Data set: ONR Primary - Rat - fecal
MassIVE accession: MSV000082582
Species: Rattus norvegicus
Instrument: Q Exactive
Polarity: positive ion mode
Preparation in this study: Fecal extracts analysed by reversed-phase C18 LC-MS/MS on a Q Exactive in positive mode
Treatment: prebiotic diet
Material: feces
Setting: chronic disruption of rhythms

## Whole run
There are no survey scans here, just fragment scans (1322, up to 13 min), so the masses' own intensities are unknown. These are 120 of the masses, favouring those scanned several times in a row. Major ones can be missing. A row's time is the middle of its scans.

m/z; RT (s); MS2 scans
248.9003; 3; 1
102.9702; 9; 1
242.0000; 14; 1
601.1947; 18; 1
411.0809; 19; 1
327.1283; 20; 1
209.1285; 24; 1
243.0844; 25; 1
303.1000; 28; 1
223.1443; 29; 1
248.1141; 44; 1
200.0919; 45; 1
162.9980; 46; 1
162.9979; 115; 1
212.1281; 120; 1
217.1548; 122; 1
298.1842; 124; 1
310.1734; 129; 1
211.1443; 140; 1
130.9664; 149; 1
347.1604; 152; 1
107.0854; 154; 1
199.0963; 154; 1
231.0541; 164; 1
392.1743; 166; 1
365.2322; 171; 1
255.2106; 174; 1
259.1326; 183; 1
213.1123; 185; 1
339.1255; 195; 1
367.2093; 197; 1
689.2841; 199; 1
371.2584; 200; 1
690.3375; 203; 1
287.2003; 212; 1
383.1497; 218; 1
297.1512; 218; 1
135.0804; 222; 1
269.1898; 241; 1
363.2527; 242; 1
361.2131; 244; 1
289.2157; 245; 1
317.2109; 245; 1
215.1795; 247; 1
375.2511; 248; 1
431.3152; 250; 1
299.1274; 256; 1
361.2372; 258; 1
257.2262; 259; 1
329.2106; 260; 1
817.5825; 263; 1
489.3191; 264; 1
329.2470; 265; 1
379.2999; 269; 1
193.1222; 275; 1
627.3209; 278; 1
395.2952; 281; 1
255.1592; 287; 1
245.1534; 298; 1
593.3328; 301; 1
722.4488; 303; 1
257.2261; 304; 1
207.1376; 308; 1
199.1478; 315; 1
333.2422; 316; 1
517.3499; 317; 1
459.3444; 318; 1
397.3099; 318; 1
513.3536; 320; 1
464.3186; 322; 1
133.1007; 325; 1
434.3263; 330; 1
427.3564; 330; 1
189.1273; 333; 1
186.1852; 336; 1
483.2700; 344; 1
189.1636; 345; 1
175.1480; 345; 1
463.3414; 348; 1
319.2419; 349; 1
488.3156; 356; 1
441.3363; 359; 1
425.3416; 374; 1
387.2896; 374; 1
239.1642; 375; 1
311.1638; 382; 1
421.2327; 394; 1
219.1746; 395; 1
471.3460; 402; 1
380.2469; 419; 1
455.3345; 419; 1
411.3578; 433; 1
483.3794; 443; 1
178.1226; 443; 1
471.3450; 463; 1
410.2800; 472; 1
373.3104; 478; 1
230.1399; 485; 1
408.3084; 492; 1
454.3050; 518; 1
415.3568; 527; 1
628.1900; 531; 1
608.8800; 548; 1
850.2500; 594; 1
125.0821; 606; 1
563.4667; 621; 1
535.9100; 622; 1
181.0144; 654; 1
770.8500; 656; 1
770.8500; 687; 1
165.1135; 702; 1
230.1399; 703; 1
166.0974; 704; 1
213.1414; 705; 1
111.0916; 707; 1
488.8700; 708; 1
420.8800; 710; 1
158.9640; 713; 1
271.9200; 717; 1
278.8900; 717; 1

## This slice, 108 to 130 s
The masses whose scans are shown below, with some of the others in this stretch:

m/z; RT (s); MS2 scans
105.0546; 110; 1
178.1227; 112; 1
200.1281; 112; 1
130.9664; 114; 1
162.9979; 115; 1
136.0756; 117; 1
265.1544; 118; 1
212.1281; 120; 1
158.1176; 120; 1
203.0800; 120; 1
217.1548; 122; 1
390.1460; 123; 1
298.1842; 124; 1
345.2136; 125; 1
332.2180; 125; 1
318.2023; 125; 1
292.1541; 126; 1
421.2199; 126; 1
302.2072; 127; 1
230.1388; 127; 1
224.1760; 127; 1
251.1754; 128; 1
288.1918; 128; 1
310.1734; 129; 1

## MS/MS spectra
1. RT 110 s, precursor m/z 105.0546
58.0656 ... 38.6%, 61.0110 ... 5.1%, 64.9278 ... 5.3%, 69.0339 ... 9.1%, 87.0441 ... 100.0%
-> Likely formula C4H8O3 ([M+H]+, ion C4H9O3+). (p = 0.71).
Structure candidates for C4H8O3 [M+H]+, most likely first:
4-Hydroxybutyric acid, O=C(O)CCCO: 0.11
other: 0.89

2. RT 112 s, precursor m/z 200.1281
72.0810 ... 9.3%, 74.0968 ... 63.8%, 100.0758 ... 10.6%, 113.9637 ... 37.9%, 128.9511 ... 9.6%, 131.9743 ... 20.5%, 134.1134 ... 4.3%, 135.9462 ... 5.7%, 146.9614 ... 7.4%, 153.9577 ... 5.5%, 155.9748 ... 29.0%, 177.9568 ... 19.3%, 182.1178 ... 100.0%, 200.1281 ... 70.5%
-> Assigned product ions: 182.1178 C10H16NO2+, 100.0758 C5H10NO+, 74.0968 C4H12N+, 72.0810 C4H10N+. Composition C10H18NO3+; not identified further. (p = 0.99)

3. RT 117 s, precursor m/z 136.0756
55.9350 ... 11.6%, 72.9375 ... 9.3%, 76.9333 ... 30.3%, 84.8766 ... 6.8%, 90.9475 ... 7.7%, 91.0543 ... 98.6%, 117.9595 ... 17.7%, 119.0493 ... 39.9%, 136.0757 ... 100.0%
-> Composition C8H10NO+; not identified further. (p = 1.00)

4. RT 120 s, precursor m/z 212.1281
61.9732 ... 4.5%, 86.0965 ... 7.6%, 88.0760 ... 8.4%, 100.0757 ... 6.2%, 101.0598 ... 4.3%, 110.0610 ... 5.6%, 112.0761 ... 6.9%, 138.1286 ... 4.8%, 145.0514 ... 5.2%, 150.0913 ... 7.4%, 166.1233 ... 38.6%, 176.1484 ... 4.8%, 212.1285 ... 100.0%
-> Peaks explained: 166.1233 C10H16NO+, 150.0913 C9H12NO+, 88.0760 C4H10NO+, 86.0965 C5H12N+. Composition C11H18NO3+; not identified further. (p = 1.00)

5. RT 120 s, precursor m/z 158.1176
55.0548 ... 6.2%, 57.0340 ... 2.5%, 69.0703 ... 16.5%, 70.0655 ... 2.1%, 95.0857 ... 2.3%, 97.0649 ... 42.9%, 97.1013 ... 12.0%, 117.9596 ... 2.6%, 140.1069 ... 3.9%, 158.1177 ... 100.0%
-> Peaks explained: 97.1013 C7H13+, 97.0649 C6H9O+, 69.0703 C5H9+, 55.0548 C4H7+. Composition C8H16NO2+; not identified further. (p = 1.00)

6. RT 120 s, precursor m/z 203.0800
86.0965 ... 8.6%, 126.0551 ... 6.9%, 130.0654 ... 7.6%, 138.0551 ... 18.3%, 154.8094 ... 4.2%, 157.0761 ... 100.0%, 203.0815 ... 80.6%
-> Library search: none. No formula scored well. Small ions: 157.0761 C10H9N2+, 138.0551 C7H8NO2+, 130.0654 C9H8N+, 126.0551 C6H8NO2+.

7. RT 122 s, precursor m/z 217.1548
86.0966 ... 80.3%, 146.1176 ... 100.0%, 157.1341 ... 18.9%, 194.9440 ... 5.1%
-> Likely formula C10H20N2O3 ([M+H]+, ion C10H21N2O3+). (p = 0.99) Class: Carboxylic acids and derivatives.

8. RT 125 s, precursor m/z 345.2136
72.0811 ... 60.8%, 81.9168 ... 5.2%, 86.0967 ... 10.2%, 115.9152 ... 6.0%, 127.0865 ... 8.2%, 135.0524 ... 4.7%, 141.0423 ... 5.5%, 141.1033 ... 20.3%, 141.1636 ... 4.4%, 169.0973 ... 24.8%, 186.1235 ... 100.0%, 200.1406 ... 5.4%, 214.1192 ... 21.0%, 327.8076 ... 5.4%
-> Likely formula C15H28N4O5 ([M+H]+, ion C15H29N4O5+). (p = 0.95).
Structure candidates for C15H28N4O5 [M+H]+, most likely first:
Asn-Val-Ile, CCC(C)C(NC(=O)C(NC(=O)C(N)CC(N)=O)C(C)C)C(=O)O: 0.11
Asn-Val-Leu, CC(C)CC(NC(=O)C(NC(=O)C(N)CC(N)=O)C(C)C)C(=O)O: 0.05
other: 0.84

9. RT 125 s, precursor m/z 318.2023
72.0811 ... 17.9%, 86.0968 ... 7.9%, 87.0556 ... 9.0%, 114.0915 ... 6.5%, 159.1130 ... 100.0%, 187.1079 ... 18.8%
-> Likely formula C14H27N3O5 ([M+H]+, ion C14H28N3O5+). (p = 1.00). Class: Carboxylic acids and derivatives.
Structure candidates for C14H27N3O5 [M+H]+, most likely first:
Ser-Val-Leu, CC(C)CC(NC(=O)C(NC(=O)C(N)CO)C(C)C)C(=O)O: 0.15
Ser-Val-Ile, CCC(C)C(NC(=O)C(NC(=O)C(N)CO)C(C)C)C(=O)O: 0.12
other: 0.73

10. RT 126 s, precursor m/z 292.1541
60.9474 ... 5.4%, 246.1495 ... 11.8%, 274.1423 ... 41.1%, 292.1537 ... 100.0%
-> Likely formula C16H21NO4 ([M+H]+, ion C16H22NO4+).

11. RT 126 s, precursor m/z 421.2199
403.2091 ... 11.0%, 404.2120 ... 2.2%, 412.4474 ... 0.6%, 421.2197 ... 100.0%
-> Composition C21H34NaO7+; not identified further. (p = 0.92)

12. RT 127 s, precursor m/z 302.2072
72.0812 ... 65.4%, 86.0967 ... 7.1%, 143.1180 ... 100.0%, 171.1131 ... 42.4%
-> Fragment formulas: 171.1131 C8H15N2O2+, 143.1180 C7H15N2O+, 86.0967 C5H12N+, 72.0812 C4H10N+. Likely formula C14H27N3O4 ([M+H]+, ion C14H28N3O4+). (p = 0.98).
Structure candidates for C14H27N3O4 [M+H]+, most likely first:
Ala-Val-Ile, CCC(C)C(NC(=O)C(NC(=O)C(C)N)C(C)C)C(=O)O: 0.17
Ala-Val-Leu, CC(C)CC(NC(=O)C(NC(=O)C(C)N)C(C)C)C(=O)O: 0.12
other: 0.71

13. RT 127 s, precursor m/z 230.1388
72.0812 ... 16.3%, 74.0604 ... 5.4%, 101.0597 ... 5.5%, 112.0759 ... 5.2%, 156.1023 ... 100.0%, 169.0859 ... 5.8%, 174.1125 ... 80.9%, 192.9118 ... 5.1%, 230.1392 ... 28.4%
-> Ion formula probably C11H20NO4+. This ion alone may not settle the call. (p = 0.79)

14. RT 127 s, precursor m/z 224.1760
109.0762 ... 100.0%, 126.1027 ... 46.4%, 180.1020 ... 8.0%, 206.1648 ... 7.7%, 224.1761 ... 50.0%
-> Likely formula C12H21N3O ([M+H]+, ion C12H22N3O+). (p = 0.99)

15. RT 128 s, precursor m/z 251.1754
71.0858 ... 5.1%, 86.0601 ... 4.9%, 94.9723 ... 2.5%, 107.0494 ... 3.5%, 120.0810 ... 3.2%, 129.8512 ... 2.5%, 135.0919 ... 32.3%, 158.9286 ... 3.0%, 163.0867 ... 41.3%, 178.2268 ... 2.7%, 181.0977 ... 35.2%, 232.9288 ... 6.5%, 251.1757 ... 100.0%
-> Peaks explained: 181.0977 C9H13N2O2+, 163.0867 C9H11N2O+, 135.0919 C8H11N2+, 107.0494 C7H7O+, 86.0601 C4H8NO+, 71.0858 C5H11+. Likely formula C14H22N2O2 ([M+H]+, ion C14H23N2O2+). (p = 0.91) Class: Benzene and substituted derivatives.

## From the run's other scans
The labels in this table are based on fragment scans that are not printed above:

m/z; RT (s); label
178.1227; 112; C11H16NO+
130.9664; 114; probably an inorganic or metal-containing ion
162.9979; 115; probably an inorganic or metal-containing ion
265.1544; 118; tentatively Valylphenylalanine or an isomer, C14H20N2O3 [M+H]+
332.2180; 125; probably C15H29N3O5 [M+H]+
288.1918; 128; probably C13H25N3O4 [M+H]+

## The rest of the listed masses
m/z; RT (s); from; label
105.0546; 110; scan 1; probably C4H8O3 [M+H]+
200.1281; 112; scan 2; C10H18NO3+
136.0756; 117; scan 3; C8H10NO+
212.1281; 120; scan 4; C11H18NO3+
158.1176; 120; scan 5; C8H16NO2+
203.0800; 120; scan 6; unknown
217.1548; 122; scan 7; probably C10H20N2O3 [M+H]+
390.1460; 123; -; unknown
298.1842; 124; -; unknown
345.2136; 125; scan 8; probably C15H28N4O5 [M+H]+
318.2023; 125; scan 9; probably C14H27N3O5 [M+H]+
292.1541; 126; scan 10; probably C16H21NO4 [M+H]+
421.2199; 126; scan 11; C21H34NaO7+
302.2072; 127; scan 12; probably C14H27N3O4 [M+H]+
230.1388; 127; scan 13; tentatively C11H20NO4+
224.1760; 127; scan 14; probably C12H21N3O [M+H]+
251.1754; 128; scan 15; probably C14H22N2O2 [M+H]+
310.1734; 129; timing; probably [M+Na]+ of the molecule that gives 288.1918 (C13H25N3O4)

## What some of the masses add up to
- At 128 s, 2 masses probably come from one molecule, C13H25N3O4: 288.1918 [M+H]+ and 310.1734 [M+Na]+.